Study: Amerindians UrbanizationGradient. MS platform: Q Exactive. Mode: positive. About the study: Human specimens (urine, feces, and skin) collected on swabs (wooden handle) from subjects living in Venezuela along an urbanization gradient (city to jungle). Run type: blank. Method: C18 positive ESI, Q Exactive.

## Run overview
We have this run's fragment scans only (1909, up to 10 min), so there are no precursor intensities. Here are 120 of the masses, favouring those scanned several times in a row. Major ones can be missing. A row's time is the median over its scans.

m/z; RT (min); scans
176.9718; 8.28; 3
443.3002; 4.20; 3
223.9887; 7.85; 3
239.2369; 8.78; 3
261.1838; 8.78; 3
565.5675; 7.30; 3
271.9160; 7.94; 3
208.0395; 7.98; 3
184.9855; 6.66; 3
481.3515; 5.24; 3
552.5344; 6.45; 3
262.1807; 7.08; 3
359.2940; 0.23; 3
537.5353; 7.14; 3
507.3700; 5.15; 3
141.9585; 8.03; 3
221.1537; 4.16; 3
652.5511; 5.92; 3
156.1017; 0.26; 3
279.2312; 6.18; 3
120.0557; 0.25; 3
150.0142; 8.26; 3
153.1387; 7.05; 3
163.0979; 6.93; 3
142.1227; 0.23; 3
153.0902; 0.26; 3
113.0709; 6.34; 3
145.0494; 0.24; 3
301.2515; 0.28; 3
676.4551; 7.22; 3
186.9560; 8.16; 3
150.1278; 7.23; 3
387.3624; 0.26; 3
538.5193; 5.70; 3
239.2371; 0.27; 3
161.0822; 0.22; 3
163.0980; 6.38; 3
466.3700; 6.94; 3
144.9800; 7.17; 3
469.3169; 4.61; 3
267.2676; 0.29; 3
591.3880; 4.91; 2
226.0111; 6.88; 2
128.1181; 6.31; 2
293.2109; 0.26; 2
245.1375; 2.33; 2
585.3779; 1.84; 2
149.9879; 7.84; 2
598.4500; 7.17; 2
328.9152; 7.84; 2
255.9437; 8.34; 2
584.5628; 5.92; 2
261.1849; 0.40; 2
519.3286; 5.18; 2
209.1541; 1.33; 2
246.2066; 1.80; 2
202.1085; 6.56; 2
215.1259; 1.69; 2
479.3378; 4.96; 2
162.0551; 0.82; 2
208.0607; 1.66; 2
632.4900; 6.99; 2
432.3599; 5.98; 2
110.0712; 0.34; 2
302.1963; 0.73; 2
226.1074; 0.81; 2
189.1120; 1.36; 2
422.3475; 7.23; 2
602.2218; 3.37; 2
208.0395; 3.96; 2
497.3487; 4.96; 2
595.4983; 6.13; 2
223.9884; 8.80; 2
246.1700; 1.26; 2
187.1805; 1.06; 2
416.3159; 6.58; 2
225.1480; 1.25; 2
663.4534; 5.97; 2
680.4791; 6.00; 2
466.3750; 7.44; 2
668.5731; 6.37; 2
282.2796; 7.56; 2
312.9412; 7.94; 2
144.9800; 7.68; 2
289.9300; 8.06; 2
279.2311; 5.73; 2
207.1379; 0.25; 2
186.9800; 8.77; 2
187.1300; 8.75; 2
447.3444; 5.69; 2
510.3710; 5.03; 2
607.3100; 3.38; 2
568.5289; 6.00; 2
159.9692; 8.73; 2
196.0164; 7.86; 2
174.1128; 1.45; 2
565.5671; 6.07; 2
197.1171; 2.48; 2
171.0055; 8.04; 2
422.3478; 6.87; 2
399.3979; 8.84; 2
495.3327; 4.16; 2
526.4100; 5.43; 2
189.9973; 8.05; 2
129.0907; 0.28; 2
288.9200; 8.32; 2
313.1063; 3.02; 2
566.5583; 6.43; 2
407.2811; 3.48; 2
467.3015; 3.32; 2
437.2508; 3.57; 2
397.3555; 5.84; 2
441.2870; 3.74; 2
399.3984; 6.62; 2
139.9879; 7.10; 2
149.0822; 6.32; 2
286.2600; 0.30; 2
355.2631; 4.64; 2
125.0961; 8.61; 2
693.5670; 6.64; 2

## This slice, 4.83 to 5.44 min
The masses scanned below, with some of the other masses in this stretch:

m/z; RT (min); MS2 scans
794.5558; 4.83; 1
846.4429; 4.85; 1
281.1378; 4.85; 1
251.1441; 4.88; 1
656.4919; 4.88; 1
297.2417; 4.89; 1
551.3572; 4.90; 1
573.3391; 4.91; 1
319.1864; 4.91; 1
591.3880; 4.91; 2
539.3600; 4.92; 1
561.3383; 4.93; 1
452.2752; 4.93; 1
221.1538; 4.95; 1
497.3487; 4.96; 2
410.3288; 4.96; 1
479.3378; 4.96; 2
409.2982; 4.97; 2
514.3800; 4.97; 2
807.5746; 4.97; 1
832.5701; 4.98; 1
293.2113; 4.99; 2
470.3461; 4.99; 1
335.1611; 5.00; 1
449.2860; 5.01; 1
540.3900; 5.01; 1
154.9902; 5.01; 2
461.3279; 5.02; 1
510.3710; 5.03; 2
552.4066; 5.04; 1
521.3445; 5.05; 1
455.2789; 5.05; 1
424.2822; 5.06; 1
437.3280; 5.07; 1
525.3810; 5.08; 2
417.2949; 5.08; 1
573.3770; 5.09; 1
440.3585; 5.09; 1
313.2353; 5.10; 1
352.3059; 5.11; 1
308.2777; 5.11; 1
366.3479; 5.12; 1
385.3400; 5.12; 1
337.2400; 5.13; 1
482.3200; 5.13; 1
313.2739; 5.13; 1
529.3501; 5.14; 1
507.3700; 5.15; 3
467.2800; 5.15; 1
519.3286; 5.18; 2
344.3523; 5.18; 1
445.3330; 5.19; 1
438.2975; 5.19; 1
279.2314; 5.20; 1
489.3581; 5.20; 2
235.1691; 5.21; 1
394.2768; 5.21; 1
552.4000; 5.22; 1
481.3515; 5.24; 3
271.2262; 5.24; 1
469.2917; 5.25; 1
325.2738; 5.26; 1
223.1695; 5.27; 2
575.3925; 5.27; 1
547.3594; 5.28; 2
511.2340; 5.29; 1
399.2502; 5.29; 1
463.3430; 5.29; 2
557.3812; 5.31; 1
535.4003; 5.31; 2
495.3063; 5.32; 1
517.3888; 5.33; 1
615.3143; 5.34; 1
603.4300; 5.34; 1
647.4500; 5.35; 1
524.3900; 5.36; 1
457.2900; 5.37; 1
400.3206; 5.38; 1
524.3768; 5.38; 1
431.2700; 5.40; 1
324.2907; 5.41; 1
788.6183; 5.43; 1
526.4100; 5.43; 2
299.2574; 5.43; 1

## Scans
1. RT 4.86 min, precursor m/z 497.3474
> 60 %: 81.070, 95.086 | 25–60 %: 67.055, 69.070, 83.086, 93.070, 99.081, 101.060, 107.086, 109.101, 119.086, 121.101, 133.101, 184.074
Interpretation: By mass alone: 133.101 C10H13+, 119.086 C9H11+, 109.101 C8H13+, 107.086 C8H11+, 95.086 C7H11+, 93.070 C7H9+, 83.086 C6H11+, 81.070 C6H9+, 69.070 C5H9+, 67.055 C5H7+.

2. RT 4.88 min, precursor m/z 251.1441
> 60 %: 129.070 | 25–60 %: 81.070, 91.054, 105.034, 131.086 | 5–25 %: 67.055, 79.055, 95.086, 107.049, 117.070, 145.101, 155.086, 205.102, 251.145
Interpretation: Likely formula C18H18O ([M+H]+, ion C18H19O+).
Fragment ions:
m/z 251.145 precursor
m/z 205.102 C16H13+ (C2H6O lost)
m/z 155.086 C12H11+ (C6H8O lost)
m/z 145.101 C11H13+ (C7H6O lost)
m/z 131.086 C10H11+ (C8H8O lost)
m/z 129.070 C10H9+ (C8H10O lost)
m/z 117.070 C9H9+ (C9H10O lost)
m/z 107.049 C7H7O+ (C11H12 lost)
m/z 105.034 C7H5O+ (C11H14 lost)
m/z 95.086 C7H11+ (C11H8O lost)
m/z 91.054 C7H7+ (C11H12O lost)
m/z 81.070 C6H9+ (C12H10O lost)
m/z 79.055 C6H7+ (C12H12O lost)
m/z 67.055 C5H7+ (C13H12O lost)

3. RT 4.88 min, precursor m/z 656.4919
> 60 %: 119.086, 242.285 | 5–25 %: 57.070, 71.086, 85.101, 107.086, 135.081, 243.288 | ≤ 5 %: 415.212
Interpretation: By mass alone: 119.086 C9H11+, 107.086 C8H11+, 85.101 C6H13+, 71.086 C5H11+, 57.070 C4H9+. Tentative formulas, best first: C37H70NO6S+ 0.27; C40H66NO6+ 0.10.

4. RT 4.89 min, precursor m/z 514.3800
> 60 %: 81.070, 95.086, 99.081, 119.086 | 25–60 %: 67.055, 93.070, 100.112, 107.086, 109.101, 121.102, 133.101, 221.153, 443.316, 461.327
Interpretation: By mass alone: 133.101 C10H13+, 119.086 C9H11+, 109.101 C8H13+, 107.086 C8H11+, 100.112 C6H14N+, 95.086 C7H11+, 93.070 C7H9+, 81.070 C6H9+, 67.055 C5H7+.

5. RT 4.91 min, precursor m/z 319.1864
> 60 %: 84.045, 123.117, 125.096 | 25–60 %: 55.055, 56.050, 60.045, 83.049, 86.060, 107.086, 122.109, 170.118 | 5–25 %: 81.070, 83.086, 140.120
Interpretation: Ion formula probably C17H28NaO4+. This scan alone may not settle the call.
Fragment ions:
m/z 125.096 C8H13O+ (C9H15NaO3 lost)
m/z 123.117 C9H15+ (C8H13NaO4 lost)
m/z 107.086 C8H11+
m/z 83.086 C6H11+
m/z 83.049 C5H7O+
m/z 81.070 C6H9+
m/z 55.055 C4H7+

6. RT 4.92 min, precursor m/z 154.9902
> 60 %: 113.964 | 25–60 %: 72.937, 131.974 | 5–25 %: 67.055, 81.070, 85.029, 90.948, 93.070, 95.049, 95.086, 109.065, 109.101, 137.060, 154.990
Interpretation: Reads as iron adduct ion (FeC4H7N2O+).

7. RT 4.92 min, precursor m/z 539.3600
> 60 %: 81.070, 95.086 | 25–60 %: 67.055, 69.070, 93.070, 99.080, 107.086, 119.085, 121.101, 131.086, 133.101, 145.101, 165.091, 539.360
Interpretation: Ion formula probably C30H51O8+. This scan alone may not settle the call.
Fragment ions:
m/z 539.360 precursor
m/z 165.091 C10H13O2+
m/z 145.101 C11H13+
m/z 133.101 C10H13+
m/z 131.086 C10H11+
m/z 119.085 C9H11+
m/z 107.086 C8H11+
m/z 99.080 C6H11O+
m/z 95.086 C7H11+
m/z 93.070 C7H9+
m/z 81.070 C6H9+
m/z 69.070 C5H9+
m/z 67.055 C5H7+

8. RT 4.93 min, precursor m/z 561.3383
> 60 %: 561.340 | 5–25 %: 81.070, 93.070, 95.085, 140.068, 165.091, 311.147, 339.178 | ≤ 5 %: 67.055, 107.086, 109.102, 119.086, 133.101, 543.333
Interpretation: By mass alone: 133.101 C10H13+, 119.086 C9H11+, 109.102 C8H13+, 107.086 C8H11+, 95.085 C7H11+, 93.070 C7H9+, 81.070 C6H9+, 67.055 C5H7+. Tentative formulas, best first: C27H49N2O10+ 0.24.

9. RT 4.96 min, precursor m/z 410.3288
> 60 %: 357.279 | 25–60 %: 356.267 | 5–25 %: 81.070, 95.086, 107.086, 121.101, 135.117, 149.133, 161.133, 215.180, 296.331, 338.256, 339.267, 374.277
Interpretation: Likely Deoxycholic acid, CC(CCC(=O)O)C1CCC2C3CCC4CC(O)CCC4(C)C3CC(O)C12C or a close isomer (C24H40O4, [M+NH4]+). Class: Steroids and steroid derivatives.
Fragment ions:
m/z 357.279 C24H37O2+ (2 H2O + NH3 lost)
m/z 339.267 C24H35O+
m/z 296.331 C20H42N+ (C4H2O4 lost)
m/z 215.180 C16H23+
m/z 161.133 C12H17+
m/z 149.133 C11H17+
m/z 135.117 C10H15+
m/z 107.086 C8H11+
m/z 95.086 C7H11+
m/z 81.070 C6H9+
Candidates for C24H40O4 [M+NH4]+, with the chance of each:
Deoxycholic acid, CC(CCC(=O)O)C1CCC2C3CCC4CC(O)CCC4(C)C3CC(O)C12C 0.40
Hyodeoxycholic acid, CC(CCC(=O)O)C1CCC2C3CC(O)C4CC(O)CCC4(C)C3CCC12C 0.08
ChenoDeoxyCholic acid, CC(CCC(=O)O)C1CCC2C3C(O)CC4CC(O)CCC4(C)C3CCC12C 0.08
CC(CCC(=O)O)C1CCC2C3CCC4CC(O)CCC4(C)C3C(O)CC12C 0.04
11beta,12beta-Dihydroxy-5beta-cholan-24-oic Acid, CC(CCC(=O)O)C1CCC2C3CCC4CCCCC4(C)C3C(O)C(O)C12C 0.04
not listed 0.36

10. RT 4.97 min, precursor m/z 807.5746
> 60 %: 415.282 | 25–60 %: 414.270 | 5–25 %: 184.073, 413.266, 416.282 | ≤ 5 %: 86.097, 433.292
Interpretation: Comes out with scan 9, and together they fit one molecule, C24H40O4, as [M+NH4]+ there and [2M+Na]+ here. The ion is then C48H80NaO8+.
Fragment ions:
m/z 433.292 C24H42NaO5+
m/z 415.282 C24H40NaO4+
m/z 413.266 C24H38NaO4+

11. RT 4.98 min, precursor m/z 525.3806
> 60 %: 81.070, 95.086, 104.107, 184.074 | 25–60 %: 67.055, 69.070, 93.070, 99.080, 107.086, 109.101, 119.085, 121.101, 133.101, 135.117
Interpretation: By mass alone: 135.117 C10H15+, 133.101 C10H13+, 119.085 C9H11+, 109.101 C8H13+, 107.086 C8H11+, 104.107 C5H14NO+, 95.086 C7H11+, 93.070 C7H9+, 81.070 C6H9+, 69.070 C5H9+, 67.055 C5H7+. Commonly read as 104.107 (choline), though other structures fit.

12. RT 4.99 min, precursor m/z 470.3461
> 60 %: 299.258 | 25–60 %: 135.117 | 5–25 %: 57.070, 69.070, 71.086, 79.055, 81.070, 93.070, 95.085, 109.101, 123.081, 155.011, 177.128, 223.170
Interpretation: By mass alone: 135.117 C10H15+, 109.101 C8H13+, 95.085 C7H11+, 93.070 C7H9+, 81.070 C6H9+, 79.055 C6H7+, 71.086 C5H11+, 69.070 C5H9+, 57.070 C4H9+. Tentative formulas, best first: C26H48NO6+ 0.33.

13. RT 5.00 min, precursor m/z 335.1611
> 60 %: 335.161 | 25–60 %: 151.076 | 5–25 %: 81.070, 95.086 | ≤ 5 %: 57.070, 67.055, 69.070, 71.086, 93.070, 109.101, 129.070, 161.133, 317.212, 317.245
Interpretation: Composition C20H24NaO3+; not identified further. This ion alone may not settle the call.
Fragment ions:
m/z 335.161 precursor
m/z 161.133 C12H17+ (C8H7NaO3 lost)
m/z 151.076 C9H11O2+ (C11H13NaO lost)
m/z 129.070 C10H9+
m/z 109.101 C8H13+
m/z 95.086 C7H11+
m/z 93.070 C7H9+
m/z 81.070 C6H9+
m/z 71.086 C5H11+
m/z 69.070 C5H9+
m/z 67.055 C5H7+
m/z 57.070 C4H9+

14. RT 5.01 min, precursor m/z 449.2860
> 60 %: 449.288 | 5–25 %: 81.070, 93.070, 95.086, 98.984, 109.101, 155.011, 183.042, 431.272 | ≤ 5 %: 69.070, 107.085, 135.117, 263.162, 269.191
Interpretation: By mass alone: 135.117 C10H15+, 109.101 C8H13+, 107.085 C8H11+, 95.086 C7H11+, 93.070 C7H9+, 81.070 C6H9+, 69.070 C5H9+. Tentative formulas, best first: C24H42NaO6+ 0.14.

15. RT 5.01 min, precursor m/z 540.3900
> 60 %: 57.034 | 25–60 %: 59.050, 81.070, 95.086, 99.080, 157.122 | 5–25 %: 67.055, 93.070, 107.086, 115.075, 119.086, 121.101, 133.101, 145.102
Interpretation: Likely formula C30H50O7 ([M+NH4]+, ion C30H54NO7+). This scan alone may not settle the call.
Fragment ions:
m/z 157.122 C9H17O2+
m/z 145.102 C11H13+
m/z 133.101 C10H13+
m/z 119.086 C9H11+
m/z 115.075 C6H11O2+
m/z 107.086 C8H11+
m/z 99.080 C6H11O+
m/z 95.086 C7H11+
m/z 93.070 C7H9+
m/z 81.070 C6H9+
m/z 67.055 C5H7+
m/z 59.050 C3H7O+
m/z 57.034 C3H5O+

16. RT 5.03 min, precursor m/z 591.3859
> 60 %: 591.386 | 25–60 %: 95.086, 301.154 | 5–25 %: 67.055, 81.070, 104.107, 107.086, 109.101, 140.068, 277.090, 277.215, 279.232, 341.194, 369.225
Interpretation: By mass alone: 109.101 C8H13+, 107.086 C8H11+, 104.107 C5H14NO+, 95.086 C7H11+, 81.070 C6H9+, 67.055 C5H7+. Commonly read as 104.107 (choline), though other structures fit.

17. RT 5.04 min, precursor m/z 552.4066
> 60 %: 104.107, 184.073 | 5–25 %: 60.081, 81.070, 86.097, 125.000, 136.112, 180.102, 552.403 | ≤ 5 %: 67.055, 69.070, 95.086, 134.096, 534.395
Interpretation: Likely formula C28H58NO7P ([M+H]+, ion C28H59NO7P+). Class: Glycerophospholipids.
Fragment ions:
m/z 552.403 precursor
m/z 534.395 C28H57NO6P+ (H2O lost)
m/z 184.073 C5H15NO4P+
m/z 180.102 C10H14NO2+
m/z 136.112 C9H14N+
m/z 125.000 C2H6O4P+
m/z 104.107 C5H14NO+
m/z 95.086 C7H11+
m/z 86.097 C5H12N+
m/z 81.070 C6H9+
m/z 60.081 C3H10N+

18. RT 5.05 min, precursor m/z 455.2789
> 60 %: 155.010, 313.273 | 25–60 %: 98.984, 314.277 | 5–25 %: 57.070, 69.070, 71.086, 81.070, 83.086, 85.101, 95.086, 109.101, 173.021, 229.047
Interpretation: Likely formula C21H43O8P ([M+H]+, ion C21H44O8P+). Class: Glycerophospholipids.
Fragment ions:
m/z 313.273 C19H37O3+ (C2H7O5P lost)
m/z 229.047 C6H14O7P+
m/z 173.021 C3H10O6P+
m/z 155.010 C3H8O5P+
m/z 109.101 C8H13+
m/z 98.984 H4O4P+
m/z 95.086 C7H11+
m/z 85.101 C6H13+
m/z 83.086 C6H11+
m/z 81.070 C6H9+
m/z 71.086 C5H11+
m/z 69.070 C5H9+
m/z 57.070 C4H9+

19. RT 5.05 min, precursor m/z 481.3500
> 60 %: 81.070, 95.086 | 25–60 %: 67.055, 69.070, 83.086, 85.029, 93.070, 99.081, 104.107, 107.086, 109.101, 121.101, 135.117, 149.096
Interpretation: Likely formula C28H48O6 ([M+H]+, ion C28H49O6+).
Fragment ions:
m/z 149.096 C10H13O+
m/z 135.117 C10H15+
m/z 109.101 C8H13+
m/z 107.086 C8H11+
m/z 99.081 C6H11O+
m/z 95.086 C7H11+
m/z 93.070 C7H9+
m/z 85.029 C4H5O2+
m/z 83.086 C6H11+
m/z 81.070 C6H9+
m/z 69.070 C5H9+
m/z 67.055 C5H7+
Candidates for C28H48O6 [M+H]+, with the chance of each:
Brassinolide, CC(C)C(C)C(O)C(O)C(C)C1CCC2C3COC(=O)C4CC(O)C(O)CC4(C)C3CCC12C 0.06
CC1C=C(CCCCCCCCCCCCC(O)C2CCC(C3CCC(C(C)O)O3)O2)C(=O)O1 0.04
not listed 0.90

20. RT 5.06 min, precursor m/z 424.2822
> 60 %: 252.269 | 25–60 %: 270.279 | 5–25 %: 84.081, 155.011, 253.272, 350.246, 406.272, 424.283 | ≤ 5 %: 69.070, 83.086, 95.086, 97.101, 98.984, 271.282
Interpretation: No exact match. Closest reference: LPE O-16:1 ([M+H]+ 438.2979), shifted by -14.0157 (-CH2). 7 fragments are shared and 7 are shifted. That gives C20H42NO6P ([M+H]+). Suggests one CH2 fewer (demethylated form or lower homolog).
Fragment ions:
m/z 424.283 precursor
m/z 406.272 C20H41NO5P+ (H2O lost)
m/z 350.246 C17H37NO4P+ (C3H6O2 lost)
m/z 270.279 C17H36NO+ (C3H7O5P lost)
m/z 252.269 C17H34N+ (C3H9O6P lost)
m/z 155.011 C3H8O5P+
m/z 98.984 H4O4P+
m/z 97.101 C7H13+
m/z 95.086 C7H11+
m/z 84.081 C5H10N+
m/z 83.086 C6H11+
m/z 69.070 C5H9+

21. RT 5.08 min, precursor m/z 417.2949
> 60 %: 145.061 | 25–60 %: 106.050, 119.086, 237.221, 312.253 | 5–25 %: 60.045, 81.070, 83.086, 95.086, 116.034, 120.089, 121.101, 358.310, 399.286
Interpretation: Likely formula C21H40N2O6 ([M+H]+, ion C21H41N2O6+). Class: Carboxylic acids and derivatives.
Fragment ions:
m/z 399.286 C21H39N2O5+ (H2O lost)
m/z 312.253 C18H34NO3+ (C3H7NO3 lost)
m/z 237.221 C16H29O+ (C5H12N2O5 lost)
m/z 145.061 C5H9N2O3+
m/z 119.086 C9H11+
m/z 116.034 C4H6NO3+
m/z 106.050 C3H8NO3+
m/z 95.086 C7H11+
m/z 83.086 C6H11+
m/z 81.070 C6H9+
m/z 60.045 C2H6NO+
Candidates for C21H40N2O6 [M+H]+, with the chance of each:
CCCCCCCCCCCCCC(O)CC(=O)NCC(=O)NC(CO)C(=O)O (in silico) 0.15
CC(C)CCCCCCCCCCC(O)CC(=O)NCC(=O)NC(CO)C(=O)O (in silico) 0.06
not listed 0.79

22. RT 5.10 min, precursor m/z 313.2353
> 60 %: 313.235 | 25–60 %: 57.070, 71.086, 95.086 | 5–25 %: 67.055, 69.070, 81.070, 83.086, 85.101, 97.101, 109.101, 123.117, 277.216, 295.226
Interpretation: Likely formula C16H34O4 ([M+Na]+, ion C16H34NaO4+). Class: Organooxygen compounds. This ion alone may not settle the call.
Fragment ions:
m/z 313.235 precursor
m/z 295.226 C16H32NaO3+ (H2O lost)
m/z 123.117 C9H15+
m/z 109.101 C8H13+
m/z 97.101 C7H13+
m/z 95.086 C7H11+
m/z 85.101 C6H13+
m/z 83.086 C6H11+
m/z 81.070 C6H9+
m/z 71.086 C5H11+
m/z 69.070 C5H9+
m/z 67.055 C5H7+
m/z 57.070 C4H9+

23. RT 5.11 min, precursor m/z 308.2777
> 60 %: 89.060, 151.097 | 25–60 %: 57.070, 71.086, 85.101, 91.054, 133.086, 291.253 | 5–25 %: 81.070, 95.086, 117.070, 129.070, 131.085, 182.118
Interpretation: Appears at about the same time as scan 22, and together they fit one molecule, C16H34O4, as [M+Na]+ there and [M+NH4]+ here. [M+NH4]+ of C16H34O4; a weak lead is 2-[2-(2-decoxyethoxy)ethoxy]ethanol, CCCCCCCCCCOCCOCCOCCO or something close to it. Class: Organooxygen compounds.
Fragment ions:
m/z 291.253 C16H35O4+ (NH3 lost)
m/z 151.097 C6H15O4+ (C10H23N lost)
m/z 95.086 C7H11+
m/z 91.054 C7H7+
m/z 85.101 C6H13+
m/z 81.070 C6H9+
m/z 71.086 C5H11+
m/z 57.070 C4H9+
Candidates for C16H34O4 [M+NH4]+, with the chance of each:
2-[2-(2-decoxyethoxy)ethoxy]ethanol, CCCCCCCCCCOCCOCCOCCO 0.32
2-[2-[2-(7-methylnonoxy)ethoxy]ethoxy]ethanol, CCC(C)CCCCCCOCCOCCOCCO 0.06
2-[2-[2-(8-methylnonoxy)ethoxy]ethoxy]ethanol, CC(C)CCCCCCCOCCOCCOCCO 0.05
2-[2-[2-(3-methylnonoxy)ethoxy]ethoxy]ethanol, CCCCCCC(C)CCOCCOCCOCCO 0.04
2-[2-[2-(2-methylnonoxy)ethoxy]ethoxy]ethanol, CCCCCCCC(C)COCCOCCOCCO 0.03
not listed 0.50

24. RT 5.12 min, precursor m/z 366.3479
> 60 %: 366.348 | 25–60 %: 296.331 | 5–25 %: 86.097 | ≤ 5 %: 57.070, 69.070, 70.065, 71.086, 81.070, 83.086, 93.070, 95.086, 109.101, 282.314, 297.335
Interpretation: By mass alone: 95.086 C7H11+, 86.097 C5H12N+, 70.065 C4H8N+. Commonly read as 86.097 (leucine or isoleucine immonium), though other structures fit. Tentative formulas, best first: C22H44N3O+ 0.28.

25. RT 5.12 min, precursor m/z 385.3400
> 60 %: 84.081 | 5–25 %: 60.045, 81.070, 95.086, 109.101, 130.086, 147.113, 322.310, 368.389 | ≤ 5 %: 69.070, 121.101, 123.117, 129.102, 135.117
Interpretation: Likely formula C22H44N2O3 ([M+H]+, ion C22H45N2O3+). Class: Carboxylic acids and derivatives.
Fragment ions:
m/z 322.310 C21H40NO+ (CH5NO2 lost)
m/z 147.113 C6H15N2O2+
m/z 130.086 C6H12NO2+
m/z 109.101 C8H13+
m/z 95.086 C7H11+
m/z 84.081 C5H10N+
m/z 81.070 C6H9+
m/z 60.045 C2H6NO+
Candidates for C22H44N2O3 [M+H]+, with the chance of each:
2-amino-6-(hexadecanoylamino)hexanoic acid, CCCCCCCCCCCCCCCC(=O)NCCCCC(N)C(=O)O 0.18
Lys-C16:0, CCCCCCCCCCCCCCCC(=O)NC(CCCCN)C(=O)O 0.12
not listed 0.70

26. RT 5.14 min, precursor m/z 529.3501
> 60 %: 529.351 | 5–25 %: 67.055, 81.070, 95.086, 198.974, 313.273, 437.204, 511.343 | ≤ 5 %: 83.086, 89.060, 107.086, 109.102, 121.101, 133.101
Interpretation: By mass alone: 133.101 C10H13+, 109.102 C8H13+, 107.086 C8H11+, 95.086 C7H11+, 89.060 C4H9O2+, 83.086 C6H11+, 81.070 C6H9+, 67.055 C5H7+. Commonly read as 89.060 (polyethylene glycol unit), though other structures fit.

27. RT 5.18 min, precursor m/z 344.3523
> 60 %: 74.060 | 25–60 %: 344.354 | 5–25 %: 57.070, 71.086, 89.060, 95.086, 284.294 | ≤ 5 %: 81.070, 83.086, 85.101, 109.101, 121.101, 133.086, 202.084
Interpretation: Likely formula C21H45NO2 ([M+H]+, ion C21H46NO2+).
Fragment ions:
m/z 344.354 precursor
m/z 284.294 C18H38NO+ (C3H8O lost)
m/z 109.101 C8H13+
m/z 95.086 C7H11+
m/z 85.101 C6H13+
m/z 81.070 C6H9+
m/z 74.060 C3H8NO+
m/z 71.086 C5H11+
m/z 57.070 C4H9+
Candidates for C21H45NO2 [M+H]+, with the chance of each:
1-amino-3-octadecoxypropan-2-ol, CCCCCCCCCCCCCCCCCCOCC(O)CN 0.10
2-amino-3-octadecoxypropan-1-ol, CCCCCCCCCCCCCCCCCCOCC(N)CO 0.04
not listed 0.86

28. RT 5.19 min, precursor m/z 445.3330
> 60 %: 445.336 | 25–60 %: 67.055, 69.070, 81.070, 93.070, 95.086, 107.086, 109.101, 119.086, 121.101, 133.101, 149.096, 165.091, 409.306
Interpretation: Comes out with scan 19, and the two masses fit one molecule, C28H48O6, as [M+H]+ there and [M+H-2H2O]+ here. That would make the ion C28H45O4+.
Fragment ions:
m/z 445.336 precursor
m/z 165.091 C10H13O2+
m/z 149.096 C10H13O+
m/z 133.101 C10H13+
m/z 119.086 C9H11+
m/z 109.101 C8H13+
m/z 107.086 C8H11+
m/z 95.086 C7H11+
m/z 93.070 C7H9+
m/z 81.070 C6H9+
m/z 69.070 C5H9+
m/z 67.055 C5H7+

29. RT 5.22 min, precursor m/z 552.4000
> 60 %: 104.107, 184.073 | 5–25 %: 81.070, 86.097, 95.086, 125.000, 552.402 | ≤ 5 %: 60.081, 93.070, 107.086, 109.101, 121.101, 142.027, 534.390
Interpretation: [M+H]+ of LPC 20:0, C28H58NO7P (rule-based lipid annotation). The spectrum gives chain length, not branching or attachment site.
Fragment ions:
m/z 552.402 precursor
m/z 184.073 C5H15NO4P+
m/z 125.000 C2H6O4P+
m/z 104.107 C5H14NO+
m/z 95.086 C7H11+
m/z 93.070 C7H9+
m/z 86.097 C5H12N+
m/z 81.070 C6H9+
m/z 60.081 C3H10N+

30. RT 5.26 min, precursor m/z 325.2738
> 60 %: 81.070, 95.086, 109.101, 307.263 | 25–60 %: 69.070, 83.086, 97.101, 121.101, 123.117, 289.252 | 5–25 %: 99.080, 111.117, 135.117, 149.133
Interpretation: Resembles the [M+H]+ spectrum of FA 18:2 (m/z 281.2475); the precursor differs by +C2H4O. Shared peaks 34, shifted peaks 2. That gives C20H36O3 ([M+H]+). The link is tentative.
Fragment ions:
m/z 307.263 C20H35O2+ (H2O lost)
m/z 289.252 C20H33O+ (2 H2O lost)
m/z 149.133 C11H17+ (C9H20O3 lost)
m/z 135.117 C10H15+ (C10H22O3 lost)
m/z 123.117 C9H15+
m/z 111.117 C8H15+
m/z 109.101 C8H13+
m/z 99.080 C6H11O+
m/z 97.101 C7H13+
m/z 95.086 C7H11+
m/z 83.086 C6H11+
m/z 81.070 C6H9+
m/z 69.070 C5H9+

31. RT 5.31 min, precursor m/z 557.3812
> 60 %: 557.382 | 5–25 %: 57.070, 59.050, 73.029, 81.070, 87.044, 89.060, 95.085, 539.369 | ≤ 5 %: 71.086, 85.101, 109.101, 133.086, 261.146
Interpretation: Likely formula C32H54O6 ([M+Na]+, ion C32H54NaO6+).
Fragment ions:
m/z 557.382 precursor
m/z 539.369 C32H52NaO5+ (H2O lost)
m/z 261.146 C14H22NaO3+
m/z 109.101 C8H13+
m/z 95.085 C7H11+
m/z 87.044 C4H7O2+
m/z 85.101 C6H13+
m/z 81.070 C6H9+
m/z 73.029 C3H5O2+
m/z 71.086 C5H11+
m/z 59.050 C3H7O+
m/z 57.070 C4H9+

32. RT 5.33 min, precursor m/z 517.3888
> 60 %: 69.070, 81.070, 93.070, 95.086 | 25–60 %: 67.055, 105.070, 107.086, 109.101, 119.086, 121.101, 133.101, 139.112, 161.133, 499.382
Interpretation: Level 3: related to the [M+H-H2O]+ ion of Panaxatriol, CC1(C)CCCC(C)(C2CCC3(C)C2C(O)CC2C4(C)CCC(O)C(C)(C)C4C(O)CC23C)O1, with +C2H2O2 (+58.0055 Da). 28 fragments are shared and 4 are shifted. Ion formula C32H53O5+. The link is tentative.
Fragment ions:
m/z 499.382 C32H51O4+ (H2O lost)
m/z 161.133 C12H17+
m/z 133.101 C10H13+
m/z 119.086 C9H11+
m/z 109.101 C8H13+
m/z 107.086 C8H11+
m/z 105.070 C8H9+
m/z 95.086 C7H11+
m/z 93.070 C7H9+
m/z 81.070 C6H9+
m/z 69.070 C5H9+
m/z 67.055 C5H7+

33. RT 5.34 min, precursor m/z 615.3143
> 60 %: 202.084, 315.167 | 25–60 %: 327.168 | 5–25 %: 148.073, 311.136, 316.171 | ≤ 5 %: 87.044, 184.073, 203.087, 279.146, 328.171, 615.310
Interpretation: Likely formula C33H44N4O6 ([M+Na]+, ion C33H44N4NaO6+). Class: Tetrapyrroles and derivatives.
Fragment ions:
m/z 615.310 precursor
m/z 202.084 C10H13NNaO2+
m/z 148.073 C7H11NNaO+
m/z 87.044 C4H7O2+
Candidates for C33H44N4O6 [M+Na]+, with the chance of each:
C=CC1=C(C)C(Cc2[nH]c(CC3=C(CCC(=O)O)C(C)C(=CC4NC(=O)C(C)C4CC)N3)c(CCC(=O)O)c2C)NC1=O 0.14
not listed 0.86

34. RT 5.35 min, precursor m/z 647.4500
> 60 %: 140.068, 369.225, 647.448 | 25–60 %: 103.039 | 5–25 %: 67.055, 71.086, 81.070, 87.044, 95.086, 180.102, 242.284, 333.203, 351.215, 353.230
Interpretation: Ion formula probably C36H64NaO8+.
Fragment ions:
m/z 647.448 precursor
m/z 369.225 C18H34NaO6+
m/z 353.230 C18H34NaO5+
m/z 351.215 C18H32NaO5+
m/z 333.203 C18H30NaO4+
m/z 103.039 C4H7O3+
m/z 95.086 C7H11+
m/z 87.044 C4H7O2+
m/z 81.070 C6H9+
m/z 71.086 C5H11+
m/z 67.055 C5H7+

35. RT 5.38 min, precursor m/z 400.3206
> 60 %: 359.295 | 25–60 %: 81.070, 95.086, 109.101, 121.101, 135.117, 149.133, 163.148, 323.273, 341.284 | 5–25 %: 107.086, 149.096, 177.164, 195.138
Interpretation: Composition C26H42NO2+; not identified further. Class: Steroids and steroid derivatives.
Fragment ions:
m/z 359.295 C24H39O2+ (C2H3N lost)
m/z 341.284 C24H37O+ (C2H5NO lost)
m/z 323.273 C24H35+ (C2H7NO2 lost)
m/z 195.138 C12H19O2+
m/z 177.164 C13H21+
m/z 163.148 C12H19+
m/z 149.133 C11H17+
m/z 149.096 C10H13O+
m/z 135.117 C10H15+
m/z 109.101 C8H13+
m/z 107.086 C8H11+
m/z 95.086 C7H11+
m/z 81.070 C6H9+

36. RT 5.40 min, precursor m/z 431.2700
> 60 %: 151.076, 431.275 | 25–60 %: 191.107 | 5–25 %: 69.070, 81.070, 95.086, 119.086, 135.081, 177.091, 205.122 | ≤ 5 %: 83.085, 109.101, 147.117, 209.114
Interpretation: By mass alone: 147.117 C11H15+, 119.086 C9H11+, 109.101 C8H13+, 95.086 C7H11+, 83.085 C6H11+, 81.070 C6H9+, 69.070 C5H9+. Tentative formulas, best first: C28H35N2O2+ 0.15.

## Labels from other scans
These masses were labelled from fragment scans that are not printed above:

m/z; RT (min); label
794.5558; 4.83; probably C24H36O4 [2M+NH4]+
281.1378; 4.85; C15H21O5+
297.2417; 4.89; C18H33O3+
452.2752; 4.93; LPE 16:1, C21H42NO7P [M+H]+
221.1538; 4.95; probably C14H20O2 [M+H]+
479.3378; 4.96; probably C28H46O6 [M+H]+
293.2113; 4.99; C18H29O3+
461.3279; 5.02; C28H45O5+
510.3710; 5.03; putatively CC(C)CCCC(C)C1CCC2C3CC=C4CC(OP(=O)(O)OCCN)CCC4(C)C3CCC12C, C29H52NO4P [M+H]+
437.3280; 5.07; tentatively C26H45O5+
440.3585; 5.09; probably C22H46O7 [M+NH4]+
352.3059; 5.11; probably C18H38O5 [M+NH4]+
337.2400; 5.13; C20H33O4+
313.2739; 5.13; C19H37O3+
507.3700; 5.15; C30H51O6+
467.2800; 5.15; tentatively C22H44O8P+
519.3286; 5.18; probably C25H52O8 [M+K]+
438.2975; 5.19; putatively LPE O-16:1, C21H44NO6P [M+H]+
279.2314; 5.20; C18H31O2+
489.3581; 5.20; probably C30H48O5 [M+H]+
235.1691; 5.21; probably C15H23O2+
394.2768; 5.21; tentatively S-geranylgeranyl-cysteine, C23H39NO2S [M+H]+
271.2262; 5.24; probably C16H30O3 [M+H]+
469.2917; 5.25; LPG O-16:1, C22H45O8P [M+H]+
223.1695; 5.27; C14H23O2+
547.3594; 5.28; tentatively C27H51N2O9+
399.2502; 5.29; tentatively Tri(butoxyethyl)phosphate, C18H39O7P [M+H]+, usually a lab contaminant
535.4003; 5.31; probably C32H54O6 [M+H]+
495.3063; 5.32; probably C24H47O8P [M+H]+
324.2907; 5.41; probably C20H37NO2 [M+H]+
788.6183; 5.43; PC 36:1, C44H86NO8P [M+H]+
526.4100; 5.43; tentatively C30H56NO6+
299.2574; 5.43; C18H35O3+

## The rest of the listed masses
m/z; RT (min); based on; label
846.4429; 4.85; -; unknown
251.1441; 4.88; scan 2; probably C18H18O [M+H]+
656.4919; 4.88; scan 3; unknown
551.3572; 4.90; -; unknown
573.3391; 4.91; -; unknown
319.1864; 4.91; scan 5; tentatively C17H28NaO4+
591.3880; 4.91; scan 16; unknown
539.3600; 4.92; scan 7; tentatively C30H51O8+
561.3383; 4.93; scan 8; unknown
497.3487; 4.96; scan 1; unknown
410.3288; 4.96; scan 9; likely Deoxycholic acid or an isomer, C24H40O4 [M+NH4]+
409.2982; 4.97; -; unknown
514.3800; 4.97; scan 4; unknown
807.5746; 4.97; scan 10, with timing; probably [2M+Na]+ of the molecule that gives 410.3288 (likely Deoxycholic acid or an isomer)
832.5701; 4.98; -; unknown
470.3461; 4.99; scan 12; unknown
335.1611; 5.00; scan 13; probably C20H24NaO3+
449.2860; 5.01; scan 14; unknown
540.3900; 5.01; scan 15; probably C30H50O7 [M+NH4]+
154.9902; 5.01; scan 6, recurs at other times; probably an iron adduct ion (perhaps background, or a peak's tail)
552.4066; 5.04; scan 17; probably C28H58NO7P [M+H]+
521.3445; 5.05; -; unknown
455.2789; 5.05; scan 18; probably C21H43O8P [M+H]+
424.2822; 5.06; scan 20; probably C20H42NO6P [M+H]+
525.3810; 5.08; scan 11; unknown
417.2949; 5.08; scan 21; probably C21H40N2O6 [M+H]+
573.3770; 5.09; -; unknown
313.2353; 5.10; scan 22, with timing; probably [M+Na]+ of the molecule that gives 308.2777 (tentatively 2-[2-(2-decoxyethoxy)ethoxy]ethanol or an isomer), usually a lab contaminant
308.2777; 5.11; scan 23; tentatively 2-[2-(2-decoxyethoxy)ethoxy]ethanol or an isomer, C16H34O4 [M+NH4]+, usually a lab contaminant
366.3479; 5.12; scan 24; unknown
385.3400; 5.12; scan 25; probably C22H44N2O3 [M+H]+
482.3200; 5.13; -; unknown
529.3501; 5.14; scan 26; unknown
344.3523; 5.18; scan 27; probably C21H45NO2 [M+H]+
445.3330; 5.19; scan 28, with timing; probably [M+H-2H2O]+ of the molecule that gives 481.3515 (C28H48O6)
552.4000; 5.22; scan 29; LPC 20:0, C28H58NO7P [M+H]+
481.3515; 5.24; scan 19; probably C28H48O6 [M+H]+
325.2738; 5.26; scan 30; probably C20H36O3 [M+H]+
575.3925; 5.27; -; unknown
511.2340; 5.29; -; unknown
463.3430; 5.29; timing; probably [M+H-H2O]+ of the molecule that gives 481.3515 (C28H48O6)
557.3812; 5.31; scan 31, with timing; probably [M+Na]+ of the molecule that gives 535.4003 (C32H54O6)
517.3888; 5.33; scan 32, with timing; probably [M+H-H2O]+ of the molecule that gives 535.4003 (C32H54O6)
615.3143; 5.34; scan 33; probably C33H44N4O6 [M+Na]+
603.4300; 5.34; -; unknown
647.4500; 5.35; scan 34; tentatively C36H64NaO8+
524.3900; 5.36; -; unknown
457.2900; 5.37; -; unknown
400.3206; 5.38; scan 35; C26H42NO2+
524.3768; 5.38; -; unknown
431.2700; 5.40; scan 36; unknown

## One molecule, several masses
- At 4.96 min, 2 masses probably come from one molecule, likely Deoxycholic acid or an isomer (C24H40O4): 410.3288 [M+NH4]+ and 807.5746 [2M+Na]+.
- At 5.11 min, 2 masses probably come from one molecule, tentatively 2-[2-(2-decoxyethoxy)ethoxy]ethanol or an isomer (C16H34O4), usually a lab contaminant: 308.2777 [M+NH4]+ and 313.2353 [M+Na]+.
- At 5.24 min, 3 masses probably come from one molecule, C28H48O6: 481.3515 [M+H]+, 463.3430 [M+H-H2O]+ and 445.3330 [M+H-2H2O]+.
- At 5.31 min, 3 masses probably come from one molecule, C32H54O6: 535.4003 [M+H]+, 557.3812 [M+Na]+ and 517.3888 [M+H-H2O]+.